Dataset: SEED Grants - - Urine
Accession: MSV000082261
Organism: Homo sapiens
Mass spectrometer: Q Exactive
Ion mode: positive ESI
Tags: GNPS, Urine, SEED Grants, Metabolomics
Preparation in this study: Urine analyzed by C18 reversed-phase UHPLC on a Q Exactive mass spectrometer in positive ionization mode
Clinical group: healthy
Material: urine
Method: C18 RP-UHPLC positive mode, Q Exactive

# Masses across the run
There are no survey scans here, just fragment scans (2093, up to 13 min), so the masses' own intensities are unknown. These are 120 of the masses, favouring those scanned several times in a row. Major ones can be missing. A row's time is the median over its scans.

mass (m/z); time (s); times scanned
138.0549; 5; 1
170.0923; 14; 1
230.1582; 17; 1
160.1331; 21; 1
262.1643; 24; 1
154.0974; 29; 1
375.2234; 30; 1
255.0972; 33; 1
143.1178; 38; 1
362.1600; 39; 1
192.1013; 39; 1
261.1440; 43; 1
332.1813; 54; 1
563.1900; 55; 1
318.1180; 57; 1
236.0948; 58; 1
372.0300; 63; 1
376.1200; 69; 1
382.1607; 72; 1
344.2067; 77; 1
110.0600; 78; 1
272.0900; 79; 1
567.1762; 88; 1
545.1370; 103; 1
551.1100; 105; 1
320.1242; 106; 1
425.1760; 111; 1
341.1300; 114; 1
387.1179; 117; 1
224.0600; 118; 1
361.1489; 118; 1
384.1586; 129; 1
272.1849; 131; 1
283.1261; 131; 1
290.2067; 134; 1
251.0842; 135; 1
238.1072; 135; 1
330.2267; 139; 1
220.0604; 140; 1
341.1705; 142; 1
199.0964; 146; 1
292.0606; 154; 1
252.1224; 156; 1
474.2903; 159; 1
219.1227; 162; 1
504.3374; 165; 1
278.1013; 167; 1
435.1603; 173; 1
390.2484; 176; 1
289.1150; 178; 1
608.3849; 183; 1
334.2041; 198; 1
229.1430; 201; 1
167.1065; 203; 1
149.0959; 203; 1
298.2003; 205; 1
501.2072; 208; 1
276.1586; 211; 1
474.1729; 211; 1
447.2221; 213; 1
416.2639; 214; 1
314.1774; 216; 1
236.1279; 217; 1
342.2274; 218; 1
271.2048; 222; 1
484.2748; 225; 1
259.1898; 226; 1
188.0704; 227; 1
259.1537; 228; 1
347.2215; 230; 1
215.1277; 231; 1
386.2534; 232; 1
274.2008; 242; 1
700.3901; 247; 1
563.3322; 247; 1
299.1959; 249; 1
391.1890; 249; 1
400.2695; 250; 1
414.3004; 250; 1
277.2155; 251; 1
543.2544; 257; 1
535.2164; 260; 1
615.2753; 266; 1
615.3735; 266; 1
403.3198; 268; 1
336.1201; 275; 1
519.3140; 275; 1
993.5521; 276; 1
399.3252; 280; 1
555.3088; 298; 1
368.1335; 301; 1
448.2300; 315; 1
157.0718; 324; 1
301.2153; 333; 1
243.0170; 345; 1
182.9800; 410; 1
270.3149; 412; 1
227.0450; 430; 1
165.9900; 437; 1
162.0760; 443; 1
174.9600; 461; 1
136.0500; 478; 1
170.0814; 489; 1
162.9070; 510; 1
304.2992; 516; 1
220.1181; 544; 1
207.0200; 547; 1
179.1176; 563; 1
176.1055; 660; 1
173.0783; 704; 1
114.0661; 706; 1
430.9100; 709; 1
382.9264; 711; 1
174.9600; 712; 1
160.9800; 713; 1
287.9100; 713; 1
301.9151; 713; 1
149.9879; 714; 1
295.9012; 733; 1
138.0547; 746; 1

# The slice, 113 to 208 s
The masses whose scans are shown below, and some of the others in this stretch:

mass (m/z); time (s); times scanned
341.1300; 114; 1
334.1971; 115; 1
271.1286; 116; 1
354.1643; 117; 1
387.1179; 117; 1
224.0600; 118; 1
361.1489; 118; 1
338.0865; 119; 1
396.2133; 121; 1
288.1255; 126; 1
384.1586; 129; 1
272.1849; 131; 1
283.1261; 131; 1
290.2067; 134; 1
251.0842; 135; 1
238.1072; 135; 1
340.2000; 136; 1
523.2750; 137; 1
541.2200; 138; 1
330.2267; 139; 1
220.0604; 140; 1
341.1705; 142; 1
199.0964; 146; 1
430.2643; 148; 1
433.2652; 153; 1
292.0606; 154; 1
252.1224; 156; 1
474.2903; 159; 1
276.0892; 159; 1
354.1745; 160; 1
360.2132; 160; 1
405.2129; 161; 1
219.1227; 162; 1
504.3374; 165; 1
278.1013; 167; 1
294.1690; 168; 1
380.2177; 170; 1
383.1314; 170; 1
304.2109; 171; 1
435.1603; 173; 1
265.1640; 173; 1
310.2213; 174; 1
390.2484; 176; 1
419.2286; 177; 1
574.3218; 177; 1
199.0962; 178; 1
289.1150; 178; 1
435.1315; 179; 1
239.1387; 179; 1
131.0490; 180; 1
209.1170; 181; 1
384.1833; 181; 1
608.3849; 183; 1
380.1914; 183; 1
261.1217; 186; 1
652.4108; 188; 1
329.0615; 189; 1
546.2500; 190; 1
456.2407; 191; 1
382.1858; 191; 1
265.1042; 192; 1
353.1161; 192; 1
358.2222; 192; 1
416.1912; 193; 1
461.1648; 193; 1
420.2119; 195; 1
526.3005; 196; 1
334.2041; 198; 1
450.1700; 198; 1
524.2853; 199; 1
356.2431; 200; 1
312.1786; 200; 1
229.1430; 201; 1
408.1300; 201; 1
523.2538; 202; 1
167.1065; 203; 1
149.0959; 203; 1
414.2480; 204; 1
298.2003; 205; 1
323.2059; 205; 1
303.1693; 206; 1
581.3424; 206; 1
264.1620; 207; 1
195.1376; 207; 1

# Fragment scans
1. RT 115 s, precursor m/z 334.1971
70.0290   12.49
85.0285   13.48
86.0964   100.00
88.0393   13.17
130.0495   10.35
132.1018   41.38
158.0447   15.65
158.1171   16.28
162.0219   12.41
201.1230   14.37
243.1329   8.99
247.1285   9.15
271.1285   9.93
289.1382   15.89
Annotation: Best ion formula, uncertain: C14H28N3O6+. The call may need more than this one scan. Confidence 0.52.
Fragment ions: 70.0290: C3H4NO+ | 85.0285: C4H5O2+ | 86.0964: C5H12N+ | 88.0393: C3H6NO2+ | 130.0495: C5H8NO3+ | 132.1018: C6H14NO2+ | 158.0447: C6H8NO4+ loss of C8H20N2O2 | 158.1171: C8H16NO2+ loss of C6H12N2O4 | 201.1230: C9H17N2O3+ loss of C5H11NO3 | 243.1329: C11H19N2O4+ loss of C3H9NO2 | 247.1285: C10H19N2O5+ loss of C4H9NO | 271.1285: C12H19N2O5+ | 289.1382: C12H21N2O6+ loss of C2H7N

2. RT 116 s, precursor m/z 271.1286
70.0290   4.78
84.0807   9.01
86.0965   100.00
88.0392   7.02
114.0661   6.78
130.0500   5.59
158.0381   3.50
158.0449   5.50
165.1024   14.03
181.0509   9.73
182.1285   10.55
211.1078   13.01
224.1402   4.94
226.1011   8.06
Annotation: Best ion formula, uncertain: C12H19N2O5+. Confidence 0.63.
Fragment ions: 70.0290: C3H4NO+ | 84.0807: C5H10N+ loss of C7H9NO5 | 86.0965: C5H12N+ loss of C7H7NO5 | 88.0392: C3H6NO2+ loss of C9H13NO3 | 130.0500: C5H8NO3+ loss of C7H11NO2 | 158.0449: C6H8NO4+ loss of C6H11NO | 165.1024: C9H13N2O+ loss of C3H6O4 | 211.1078: C10H15N2O3+ loss of C2H4O2

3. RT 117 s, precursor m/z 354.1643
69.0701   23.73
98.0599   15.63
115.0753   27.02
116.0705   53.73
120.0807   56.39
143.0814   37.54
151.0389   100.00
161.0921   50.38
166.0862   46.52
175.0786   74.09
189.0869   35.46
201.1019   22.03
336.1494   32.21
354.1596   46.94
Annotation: Best ion formula, uncertain: C16H24N3O6+. Confidence 0.58.
Possible structures for C16H23N3O6 [M+H]+ (probability): 0.38 Ser-Thr-Phe, CC(O)C(NC(=O)C(N)CO)C(=O)NC(Cc1ccccc1)C(=O)O | 0.04 Thr-Ser-Phe, CC(O)C(N)C(=O)NC(CO)C(=O)NC(Cc1ccccc1)C(=O)O | 0.58 other
Fragment ions: 69.0701: C5H9+ | 98.0599: C5H8NO+ | 115.0753: C6H11O2+ | 116.0705: C5H10NO2+ | 120.0807: C8H10N+ | 143.0814: C6H11N2O2+ | 151.0389: C8H7O3+ | 161.0921: C6H13N2O3+ loss of C10H11NO3 | 166.0862: C9H12NO2+ loss of C7H12N2O4 | 189.0869: C7H13N2O4+ loss of C9H11NO2 | 201.1019: C12H13N2O+ loss of C4H11NO5

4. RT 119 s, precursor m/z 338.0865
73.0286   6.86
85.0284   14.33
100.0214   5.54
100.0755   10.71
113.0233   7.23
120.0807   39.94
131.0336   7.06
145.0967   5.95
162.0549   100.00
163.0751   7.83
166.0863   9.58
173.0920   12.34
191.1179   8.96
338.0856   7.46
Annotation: Ion C15H16NO8+, likely [M+H]+ of C15H15NO8; structure open. Confidence 0.80. Likely class: Organooxygen compounds.
Fragment ions: 73.0286: C3H5O2+ | 85.0284: C4H5O2+ | 100.0755: C5H10NO+ | 113.0233: C5H5O3+ | 120.0807: C8H10N+ | 131.0336: C5H7O4+ | 162.0549: C9H8NO2+ loss of C6H8O6 | 163.0751: C10H11O2+ loss of C5H5NO6 | 166.0863: C9H12NO2+ loss of C6H4O6 | 338.0856: precursor

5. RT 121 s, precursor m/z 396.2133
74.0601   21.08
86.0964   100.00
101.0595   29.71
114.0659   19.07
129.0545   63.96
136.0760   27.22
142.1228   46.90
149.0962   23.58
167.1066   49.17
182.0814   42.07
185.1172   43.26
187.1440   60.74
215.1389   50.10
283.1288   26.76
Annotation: Best ion formula, uncertain: C19H30N3O6+. Confidence 0.57.
Possible structures for C19H29N3O6 [M+H]+ (probability): 0.10 Leu-Thr-Tyr, CC(C)CC(N)C(=O)NC(C(=O)NC(Cc1ccc(O)cc1)C(=O)O)C(C)O | 0.09 Thr-Ile-Tyr, CCC(C)C(NC(=O)C(N)C(C)O)C(=O)NC(Cc1ccc(O)cc1)C(=O)O | 0.05 Thr-Leu-Tyr, CC(C)CC(NC(=O)C(N)C(C)O)C(=O)NC(Cc1ccc(O)cc1)C(=O)O | 0.04 Ile-Thr-Tyr, CCC(C)C(N)C(=O)NC(C(=O)NC(Cc1ccc(O)cc1)C(=O)O)C(C)O | 0.72 other
Fragment ions: 74.0601: C3H8NO+ | 86.0964: C5H12N+ | 101.0595: C5H9O2+ | 114.0659: C4H8N3O+ | 129.0545: C6H9O3+ | 136.0760: C8H10NO+ | 142.1228: C8H16NO+ | 149.0962: C10H13O+ | 167.1066: C10H15O2+ | 182.0814: C9H12NO3+ | 185.1172: C10H17O3+ | 187.1440: C9H19N2O2+ | 215.1389: C10H19N2O3+ loss of C9H11NO3 | 283.1288: C13H19N2O5+ loss of C6H11NO

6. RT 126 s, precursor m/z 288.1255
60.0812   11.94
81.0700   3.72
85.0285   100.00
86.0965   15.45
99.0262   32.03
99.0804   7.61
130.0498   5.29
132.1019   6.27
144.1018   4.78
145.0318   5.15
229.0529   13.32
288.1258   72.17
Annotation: Formula candidates: C13H22NO4S+ 0.61. Top candidate: [M+H]+ of C13H21NO4S. If C13H22NO4S+: assigned ions: 229.0529 C10H13O4S+, 145.0318 C6H9O2S+, 144.1018 C7H14NO2+, 132.1019 C6H14NO2+, 130.0498 C5H8NO3+, 99.0804 C6H11O+, 99.0262 C5H7S+, 86.0965 C5H12N+, 85.0285 C4H5O2+, 60.0812 C3H10N+. Mass differences fit C3H9N to 229.0529.

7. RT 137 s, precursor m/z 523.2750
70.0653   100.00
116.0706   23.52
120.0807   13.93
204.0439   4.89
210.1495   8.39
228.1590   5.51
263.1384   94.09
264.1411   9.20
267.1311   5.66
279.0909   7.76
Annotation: By mass alone: 120.0807 C8H10N+, 116.0706 C5H10NO2+, 70.0653 C4H8N+. Possible markers: 70.0653 (proline immonium).

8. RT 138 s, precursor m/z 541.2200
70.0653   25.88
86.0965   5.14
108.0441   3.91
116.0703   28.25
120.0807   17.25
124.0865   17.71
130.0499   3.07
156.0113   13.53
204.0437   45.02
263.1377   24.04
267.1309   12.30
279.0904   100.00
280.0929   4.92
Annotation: By mass alone: 124.0865 C6H10N3+, 120.0807 C8H10N+, 116.0703 C5H10NO2+, 86.0965 C5H12N+, 70.0653 C4H8N+. Possible markers: 120.0807 (phenylalanine immonium), 70.0653 (proline immonium).

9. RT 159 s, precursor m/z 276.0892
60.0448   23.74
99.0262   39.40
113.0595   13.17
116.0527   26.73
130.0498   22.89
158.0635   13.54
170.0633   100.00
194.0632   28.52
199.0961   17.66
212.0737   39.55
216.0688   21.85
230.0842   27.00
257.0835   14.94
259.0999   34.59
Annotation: Ion C11H18NO5S+, likely [M+H]+ of C11H17NO5S; structure open. Confidence 0.85. Likely class: Carboxylic acids and derivatives.
Fragment ions: 60.0448: C2H6NO+ | 99.0262: C5H7S+ loss of C6H11NO5 | 113.0595: C6H9O2+ loss of C5H9NO3S | 116.0527: C5H10NS+ loss of C6H8O5 | 130.0498: C5H8NO3+ loss of C6H10O2S | 158.0635: C7H12NOS+ loss of C4H6O4 | 170.0633: C8H12NOS+ loss of C3H6O4 | 194.0632: C10H12NOS+ | 199.0961: C10H15O4+ loss of CH3NOS | 212.0737: C10H14NO2S+ loss of CH2O2 + H2O | 216.0688: C9H14NO3S+ loss of C2H4O2 | 230.0842: C10H16NO3S+ loss of CH2O2

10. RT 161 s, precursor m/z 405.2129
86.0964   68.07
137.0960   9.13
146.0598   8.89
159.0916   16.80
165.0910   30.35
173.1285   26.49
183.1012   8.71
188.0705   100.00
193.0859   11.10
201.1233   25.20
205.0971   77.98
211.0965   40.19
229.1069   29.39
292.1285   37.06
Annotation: Tentatively CCC(C)C(N)C(=O)NC(CO)C(=O)NC(Cc1c[nH]c2ccccc12)C(=O)O or a related isomer (C20H28N4O5, [M+H]+). Confidence 0.52. Likely class: Polypeptides.
Possible structures for C20H28N4O5 [M+H]+ (probability): 0.06 CCC(C)C(N)C(=O)NC(CO)C(=O)NC(Cc1c[nH]c2ccccc12)C(=O)O | 0.05 CC(C)CC(N)C(=O)NC(CO)C(=O)NC(Cc1c[nH]c2ccccc12)C(=O)O | 0.89 other
Fragment ions: 86.0964: C5H12N+ | 137.0960: C9H13O+ | 146.0598: C9H8NO+ | 159.0916: C10H11N2+ | 165.0910: C10H13O2+ | 173.1285: C8H17N2O2+ | 183.1012: C10H15O3+ | 188.0705: C11H10NO2+ | 193.0859: C11H13O3+ | 201.1233: C9H17N2O3+ | 205.0971: C11H13N2O2+ | 211.0965: C11H15O4+ loss of C9H14N4O | 229.1069: C11H17O5+ loss of C9H12N4 | 292.1285: C14H18N3O4+ loss of C6H11NO

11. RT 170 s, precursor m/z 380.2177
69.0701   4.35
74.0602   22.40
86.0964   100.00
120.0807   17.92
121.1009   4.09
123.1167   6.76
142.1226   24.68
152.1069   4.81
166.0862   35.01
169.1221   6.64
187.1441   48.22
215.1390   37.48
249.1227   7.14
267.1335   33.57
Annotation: Tentatively Ile-Thr-Phe, CCC(C)C(N)C(=O)NC(C(=O)NC(Cc1ccccc1)C(=O)O)C(C)O or a related isomer (C19H29N3O5, [M+H]+). Confidence 0.56.
Fragment ions: 69.0701: C5H9+ | 74.0602: C3H8NO+ | 86.0964: C5H12N+ | 120.0807: C8H10N+ | 121.1009: C9H13+ | 123.1167: C9H15+ | 142.1226: C8H16NO+ | 152.1069: C9H14NO+ | 166.0862: C9H12NO2+ | 169.1221: C10H17O2+ | 187.1441: C9H19N2O2+ loss of C10H11NO3 | 215.1390: C10H19N2O3+ loss of C9H11NO2 | 249.1227: C13H17N2O3+ loss of C6H13NO2 | 267.1335: C13H19N2O4+ loss of C6H11NO

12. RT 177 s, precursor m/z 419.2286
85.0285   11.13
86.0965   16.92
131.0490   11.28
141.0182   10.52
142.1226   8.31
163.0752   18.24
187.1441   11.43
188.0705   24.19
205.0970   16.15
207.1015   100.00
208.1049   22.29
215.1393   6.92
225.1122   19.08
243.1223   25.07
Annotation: Formula candidates: C21H31N4O5+ 0.17. By mass alone: 142.1226 C8H16NO+, 86.0965 C5H12N+, 85.0285 C4H5O2+. Possible markers: 86.0965 (leucine or isoleucine immonium).

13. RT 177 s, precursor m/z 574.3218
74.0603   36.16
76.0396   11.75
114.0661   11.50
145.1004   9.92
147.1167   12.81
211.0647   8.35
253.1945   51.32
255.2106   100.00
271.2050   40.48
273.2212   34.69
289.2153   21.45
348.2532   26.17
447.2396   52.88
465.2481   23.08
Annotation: Best ion formula, uncertain: C28H48NO11+. Confidence 0.57.
Fragment ions: 145.1004: C11H13+ | 147.1167: C11H15+ | 253.1945: C19H25+ | 255.2106: C19H27+ | 271.2050: C19H27O+ | 273.2212: C19H29O+ | 289.2153: C19H29O2+ | 348.2532: C21H34NO3+ | 447.2396: C25H35O7+ | 465.2481: C25H37O8+

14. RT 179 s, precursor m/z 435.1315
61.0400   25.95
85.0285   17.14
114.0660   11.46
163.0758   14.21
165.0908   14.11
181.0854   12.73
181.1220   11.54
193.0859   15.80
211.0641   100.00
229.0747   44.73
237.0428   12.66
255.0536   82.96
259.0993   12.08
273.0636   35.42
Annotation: Mass differences fit C6H8O6 to 259.0993. By mass alone: 114.0660 C4H8N3O+, 85.0285 C4H5O2+.

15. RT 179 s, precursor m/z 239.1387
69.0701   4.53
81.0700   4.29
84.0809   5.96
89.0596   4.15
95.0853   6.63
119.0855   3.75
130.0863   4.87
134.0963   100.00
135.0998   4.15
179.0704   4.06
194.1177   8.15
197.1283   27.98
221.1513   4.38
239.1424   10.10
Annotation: Best ion formula, uncertain: C12H19N2O3+. Confidence 0.59.
Fragment ions: 69.0701: C5H9+ loss of C7H10N2O3 | 81.0700: C6H9+ loss of C6H10N2O3 | 84.0809: C5H10N+ loss of C7H9NO3 | 95.0853: C7H11+ loss of C5H8N2O3 | 130.0863: C6H12NO2+ loss of C6H7NO | 134.0963: C9H12N+ loss of C3H7NO3 | 179.0704: C10H11O3+ loss of C2H8N2 | 194.1177: C11H16NO2+ loss of CH3NO | 197.1283: C10H17N2O2+ loss of C2H2O

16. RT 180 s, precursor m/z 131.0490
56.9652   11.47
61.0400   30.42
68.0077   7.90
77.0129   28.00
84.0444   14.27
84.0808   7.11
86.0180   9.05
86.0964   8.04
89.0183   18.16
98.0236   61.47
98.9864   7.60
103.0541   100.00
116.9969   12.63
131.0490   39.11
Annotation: Ion formula C9H7O+; adduct and structure open. Much of the strong signal is not assigned to this ion.

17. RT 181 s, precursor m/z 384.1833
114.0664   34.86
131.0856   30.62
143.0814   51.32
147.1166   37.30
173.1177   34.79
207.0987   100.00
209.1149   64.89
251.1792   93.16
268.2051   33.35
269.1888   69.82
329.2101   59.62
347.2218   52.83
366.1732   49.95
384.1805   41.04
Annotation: Mass differences fit H2O to 366.1732. By mass alone: 173.1177 C9H17O3+, 147.1166 C11H15+, 143.0814 C6H11N2O2+, 131.0856 C10H11+.

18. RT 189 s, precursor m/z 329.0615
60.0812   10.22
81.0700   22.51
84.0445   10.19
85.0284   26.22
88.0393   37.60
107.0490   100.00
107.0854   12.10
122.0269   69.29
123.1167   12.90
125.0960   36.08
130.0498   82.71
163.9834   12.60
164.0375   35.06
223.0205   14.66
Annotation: Ion C13H17N2O4S2+, likely [M+H]+ of C13H16N2O4S2; structure open. Confidence 0.96. Likely class: Carboxylic acids and derivatives.
Fragment ions: 60.0812: C3H10N+ | 81.0700: C6H9+ | 84.0445: C4H6NO+ | 85.0284: C4H5O2+ | 88.0393: C3H6NO2+ | 107.0490: C7H7O+ | 107.0854: C8H11+ | 122.0269: C3H8NO2S+ | 123.1167: C9H15+ | 125.0960: C8H13O+ | 130.0498: C5H8NO3+ loss of C8H9NOS2 | 163.9834: C4H6NO2S2+ loss of C9H11NO2 | 164.0375: C5H10NO3S+ loss of C8H7NOS | 223.0205: C6H11N2O3S2+ loss of C7H6O

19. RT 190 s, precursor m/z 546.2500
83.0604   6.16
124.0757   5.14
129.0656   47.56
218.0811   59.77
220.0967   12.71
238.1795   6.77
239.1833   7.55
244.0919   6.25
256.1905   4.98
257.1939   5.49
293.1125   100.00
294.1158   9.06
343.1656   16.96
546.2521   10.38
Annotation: By mass alone: 129.0656 C5H9N2O2+, 124.0757 C7H10NO+, 83.0604 C4H7N2+.

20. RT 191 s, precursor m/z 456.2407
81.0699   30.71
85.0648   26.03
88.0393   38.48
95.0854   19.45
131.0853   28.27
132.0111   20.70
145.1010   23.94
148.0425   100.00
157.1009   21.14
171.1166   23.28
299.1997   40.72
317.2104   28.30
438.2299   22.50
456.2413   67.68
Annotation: Ion formula C23H38NO6S+; adduct and structure open. Confidence 0.99.
Fragment ions: 81.0699: C6H9+ | 85.0648: C5H9O+ | 88.0393: C3H6NO2+ | 95.0854: C7H11+ | 131.0853: C10H11+ | 132.0111: C4H6NO2S+ | 145.1010: C11H13+ | 148.0425: C5H10NO2S+ | 157.1009: C12H13+ | 171.1166: C13H15+ | 299.1997: C20H27O2+ | 317.2104: C20H29O3+ loss of C3H9NO3S | 438.2299: C23H36NO5S+ loss of H2O | 456.2413: precursor

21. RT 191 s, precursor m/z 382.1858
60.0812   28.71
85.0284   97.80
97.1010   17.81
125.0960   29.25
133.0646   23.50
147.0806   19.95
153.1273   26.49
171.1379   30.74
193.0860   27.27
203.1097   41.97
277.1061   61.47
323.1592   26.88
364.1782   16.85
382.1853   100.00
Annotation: Ion C19H28NO7+, likely [M+H]+ of C19H27NO7; structure open. Confidence 0.79.
Fragment ions: 60.0812: C3H10N+ | 85.0284: C4H5O2+ | 97.1010: C7H13+ | 125.0960: C8H13O+ | 133.0646: C9H9O+ | 147.0806: C10H11O+ | 153.1273: C10H17O+ | 171.1379: C10H19O2+ | 193.0860: C11H13O3+ loss of C8H15NO4 | 277.1061: C15H17O5+ loss of C4H11NO2 | 382.1853: precursor

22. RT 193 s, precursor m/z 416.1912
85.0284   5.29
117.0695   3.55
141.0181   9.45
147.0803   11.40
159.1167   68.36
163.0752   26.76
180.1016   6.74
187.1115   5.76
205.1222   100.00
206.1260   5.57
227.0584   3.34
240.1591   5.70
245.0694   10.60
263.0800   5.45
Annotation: Ion C19H30NO9+, likely [M+NH4]+ of C19H26O9; structure open. Confidence 0.98.
Fragment ions: 85.0284: C4H5O2+ | 141.0181: C6H5O4+ | 147.0803: C10H11O+ | 159.1167: C12H15+ | 163.0752: C10H11O2+ | 180.1016: C10H14NO2+ | 187.1115: C13H15O+ | 205.1222: C13H17O2+ | 240.1591: C13H22NO3+ loss of C6H8O6

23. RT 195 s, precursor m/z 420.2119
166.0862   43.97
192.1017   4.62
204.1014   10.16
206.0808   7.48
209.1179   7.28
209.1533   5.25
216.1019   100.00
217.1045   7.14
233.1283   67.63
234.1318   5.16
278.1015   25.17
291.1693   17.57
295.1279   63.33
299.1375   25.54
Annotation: Formula candidates: C21H30N3O6+ 0.40. Mass differences fit C5H7NO3 to 291.1693.

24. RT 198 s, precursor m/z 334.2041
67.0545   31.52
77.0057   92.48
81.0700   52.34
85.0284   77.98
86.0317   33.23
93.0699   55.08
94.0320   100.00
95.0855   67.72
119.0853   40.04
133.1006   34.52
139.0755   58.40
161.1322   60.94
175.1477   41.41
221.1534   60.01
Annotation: Formula only (level 4): C16H31NO4S, [M+H]+.
Fragment ions: 67.0545: C5H7+ | 77.0057: C2H5OS+ | 81.0700: C6H9+ | 85.0284: C4H5O2+ | 93.0699: C7H9+ | 94.0320: C2H8NOS+ | 95.0855: C7H11+ | 119.0853: C9H11+ | 133.1006: C10H13+ | 139.0755: C8H11O2+ | 161.1322: C12H17+ | 175.1477: C13H19+ | 221.1534: C14H21O2+

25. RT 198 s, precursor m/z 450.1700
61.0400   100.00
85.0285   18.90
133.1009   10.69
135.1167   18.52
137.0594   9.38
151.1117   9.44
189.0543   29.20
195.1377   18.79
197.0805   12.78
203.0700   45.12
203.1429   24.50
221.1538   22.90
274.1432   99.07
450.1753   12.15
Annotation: Formula candidates: C17H28N3O11+ 0.23. By mass alone: 151.1117 C10H15O+, 135.1167 C10H15+, 133.1009 C10H13+, 85.0285 C4H5O2+.

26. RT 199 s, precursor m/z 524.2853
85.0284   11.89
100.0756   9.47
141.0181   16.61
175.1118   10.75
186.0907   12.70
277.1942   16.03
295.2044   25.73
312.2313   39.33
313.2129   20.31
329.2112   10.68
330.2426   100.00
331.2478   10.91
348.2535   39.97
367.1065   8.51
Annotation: Best ion formula, uncertain: C27H42NO9+. Confidence 0.70.
Fragment ions: 85.0284: C4H5O2+ | 100.0756: C5H10NO+ | 141.0181: C6H5O4+ | 175.1118: C12H15O+ | 186.0907: C12H12NO+ | 277.1942: C21H25+ | 295.2044: C21H27O+ | 312.2313: C21H30NO+ | 329.2112: C21H29O3+ loss of C6H13NO6 | 330.2426: C21H32NO2+ loss of C6H10O7 | 348.2535: C21H34NO3+ loss of C6H8O6

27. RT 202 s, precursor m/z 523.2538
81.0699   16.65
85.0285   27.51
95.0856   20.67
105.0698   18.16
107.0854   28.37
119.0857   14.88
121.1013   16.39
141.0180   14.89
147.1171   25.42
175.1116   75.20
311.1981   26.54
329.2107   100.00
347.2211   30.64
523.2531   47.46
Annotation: Ion C27H39O10+, likely [M+H]+ of C27H38O10; structure open. Confidence 0.92. Likely class: Steroids and steroid derivatives.
Fragment ions: 81.0699: C6H9+ | 85.0285: C4H5O2+ | 95.0856: C7H11+ | 105.0698: C8H9+ | 107.0854: C8H11+ | 119.0857: C9H11+ | 121.1013: C9H13+ | 141.0180: C6H5O4+ | 147.1171: C11H15+ | 175.1116: C12H15O+ | 329.2107: C21H29O3+ loss of C6H10O7 | 347.2211: C21H31O4+ loss of C6H8O6 | 523.2531: precursor

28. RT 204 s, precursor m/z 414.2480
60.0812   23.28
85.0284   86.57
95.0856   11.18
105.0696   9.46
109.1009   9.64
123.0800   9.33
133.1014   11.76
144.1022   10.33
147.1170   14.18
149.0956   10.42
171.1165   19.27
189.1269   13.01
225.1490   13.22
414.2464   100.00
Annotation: Ion C21H36NO7+, likely [M+H]+ of C21H35NO7; structure open. Confidence 0.93.
Fragment ions: 60.0812: C3H10N+ | 85.0284: C4H5O2+ | 95.0856: C7H11+ | 105.0696: C8H9+ | 109.1009: C8H13+ | 123.0800: C8H11O+ | 133.1014: C10H13+ | 144.1022: C7H14NO2+ | 147.1170: C11H15+ | 149.0956: C10H13O+ | 171.1165: C13H15+ | 189.1269: C13H17O+ | 225.1490: C13H21O3+ loss of C8H15NO4 | 414.2464: precursor

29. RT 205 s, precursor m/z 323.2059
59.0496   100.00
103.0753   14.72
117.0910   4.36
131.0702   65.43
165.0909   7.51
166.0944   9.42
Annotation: Ion C15H31O7+, likely [M+H]+ of C15H30O7; structure open. Confidence 0.99.
Possible structures for C15H30O7 [M+H]+ (probability): 0.16 CC(O)COC(C)COC(C)COC(C)COC(C)C(=O)O (in silico) | 0.03 CC(O)COC(C)COC(C)COC(C)COCCC(=O)O | 0.81 other
Fragment ions: 59.0496: C3H7O+ | 103.0753: C5H11O2+ | 117.0910: C6H13O2+ | 131.0702: C6H11O3+ loss of C9H20O4 | 165.0909: C10H13O2+

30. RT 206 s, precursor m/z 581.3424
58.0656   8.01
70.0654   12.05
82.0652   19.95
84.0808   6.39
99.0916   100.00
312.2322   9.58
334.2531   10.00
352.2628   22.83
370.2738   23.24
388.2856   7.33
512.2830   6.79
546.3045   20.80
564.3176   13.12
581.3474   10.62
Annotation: Formula candidates: C30H49N2O9+ 0.82. If C30H49N2O9+: peaks explained: 564.3176 C30H46NO9+, 546.3045 C30H44NO8+, 512.2830 C26H42NO9+, 388.2856 C24H38NO3+, 370.2738 C24H36NO2+, 352.2628 C24H34NO+, 312.2322 C21H30NO+, 99.0916 C5H11N2+, 84.0808 C5H10N+, 82.0652 C5H8N+, 70.0654 C4H8N+, 58.0656 C3H8N+. Mass differences fit NH3 to 564.3176, H2O + NH3 to 546.3045.

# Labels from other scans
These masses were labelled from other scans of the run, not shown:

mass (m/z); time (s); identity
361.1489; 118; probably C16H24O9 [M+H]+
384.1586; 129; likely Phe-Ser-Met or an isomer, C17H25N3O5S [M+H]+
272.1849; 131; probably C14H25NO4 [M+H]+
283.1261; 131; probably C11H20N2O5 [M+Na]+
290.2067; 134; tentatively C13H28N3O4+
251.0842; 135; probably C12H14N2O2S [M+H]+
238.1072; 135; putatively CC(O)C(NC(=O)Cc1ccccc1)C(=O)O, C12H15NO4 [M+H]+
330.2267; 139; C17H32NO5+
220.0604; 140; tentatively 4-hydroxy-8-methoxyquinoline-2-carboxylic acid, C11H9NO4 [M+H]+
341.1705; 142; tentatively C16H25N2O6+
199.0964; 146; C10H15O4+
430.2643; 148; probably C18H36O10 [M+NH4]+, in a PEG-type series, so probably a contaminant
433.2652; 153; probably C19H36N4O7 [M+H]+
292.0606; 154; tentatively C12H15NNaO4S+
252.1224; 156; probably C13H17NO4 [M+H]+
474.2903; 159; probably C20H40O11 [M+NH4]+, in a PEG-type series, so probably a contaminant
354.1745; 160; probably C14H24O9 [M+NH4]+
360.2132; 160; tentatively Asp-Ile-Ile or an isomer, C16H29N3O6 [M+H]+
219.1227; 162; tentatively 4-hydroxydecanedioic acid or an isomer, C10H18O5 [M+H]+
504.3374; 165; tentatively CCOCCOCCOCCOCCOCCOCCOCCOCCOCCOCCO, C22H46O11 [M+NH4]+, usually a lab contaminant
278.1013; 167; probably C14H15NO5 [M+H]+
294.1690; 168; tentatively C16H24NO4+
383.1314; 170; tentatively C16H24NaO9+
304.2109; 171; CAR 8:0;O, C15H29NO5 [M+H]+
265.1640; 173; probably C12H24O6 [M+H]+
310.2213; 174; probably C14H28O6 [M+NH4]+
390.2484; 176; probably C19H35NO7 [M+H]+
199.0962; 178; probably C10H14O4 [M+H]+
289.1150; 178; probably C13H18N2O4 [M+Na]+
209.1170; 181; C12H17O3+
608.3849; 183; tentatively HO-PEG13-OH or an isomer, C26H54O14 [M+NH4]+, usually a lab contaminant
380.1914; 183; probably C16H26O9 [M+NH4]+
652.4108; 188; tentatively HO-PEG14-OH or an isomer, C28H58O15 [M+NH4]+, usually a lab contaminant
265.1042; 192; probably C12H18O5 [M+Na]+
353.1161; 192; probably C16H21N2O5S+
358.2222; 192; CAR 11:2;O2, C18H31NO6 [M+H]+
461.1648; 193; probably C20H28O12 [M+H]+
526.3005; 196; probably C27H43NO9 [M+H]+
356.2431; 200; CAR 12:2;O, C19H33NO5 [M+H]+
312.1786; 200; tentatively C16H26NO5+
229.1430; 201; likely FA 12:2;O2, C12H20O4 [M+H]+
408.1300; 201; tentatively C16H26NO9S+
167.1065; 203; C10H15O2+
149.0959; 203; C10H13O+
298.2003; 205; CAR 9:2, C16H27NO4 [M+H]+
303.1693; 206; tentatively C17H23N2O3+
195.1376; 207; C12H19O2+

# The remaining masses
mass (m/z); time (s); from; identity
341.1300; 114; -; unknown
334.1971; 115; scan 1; tentatively C14H28N3O6+
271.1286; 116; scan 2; tentatively C12H19N2O5+
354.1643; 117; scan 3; tentatively C16H24N3O6+
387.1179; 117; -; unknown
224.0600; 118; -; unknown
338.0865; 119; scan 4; probably C15H15NO8 [M+H]+
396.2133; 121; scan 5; tentatively C19H30N3O6+
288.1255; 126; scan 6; unknown
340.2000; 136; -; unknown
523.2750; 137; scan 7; unknown
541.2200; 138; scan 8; unknown
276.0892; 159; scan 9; probably C11H17NO5S [M+H]+
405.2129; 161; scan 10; tentatively CCC(C)C(N)C(=O)NC(CO)C(=O)NC(Cc1c[nH]c2ccccc12)C(=O)O or an isomer, C20H28N4O5 [M+H]+
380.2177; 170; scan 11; tentatively Ile-Thr-Phe or an isomer, C19H29N3O5 [M+H]+
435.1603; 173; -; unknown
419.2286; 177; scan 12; unknown
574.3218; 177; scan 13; tentatively C28H48NO11+
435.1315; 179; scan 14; unknown
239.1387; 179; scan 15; tentatively C12H19N2O3+
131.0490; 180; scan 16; probably C9H7O+ (the spectrum may be mixed)
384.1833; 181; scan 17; unknown
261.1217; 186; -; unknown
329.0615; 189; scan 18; probably C13H16N2O4S2 [M+H]+
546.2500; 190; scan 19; unknown
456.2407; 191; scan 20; C23H38NO6S+
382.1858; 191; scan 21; probably C19H27NO7 [M+H]+
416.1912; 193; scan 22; probably C19H26O9 [M+NH4]+
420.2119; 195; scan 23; unknown
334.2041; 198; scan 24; probably C16H31NO4S [M+H]+
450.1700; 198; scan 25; unknown
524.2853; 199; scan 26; tentatively C27H42NO9+
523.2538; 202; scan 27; probably C27H38O10 [M+H]+
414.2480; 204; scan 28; probably C21H35NO7 [M+H]+
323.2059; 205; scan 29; probably C15H30O7 [M+H]+
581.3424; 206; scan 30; unknown
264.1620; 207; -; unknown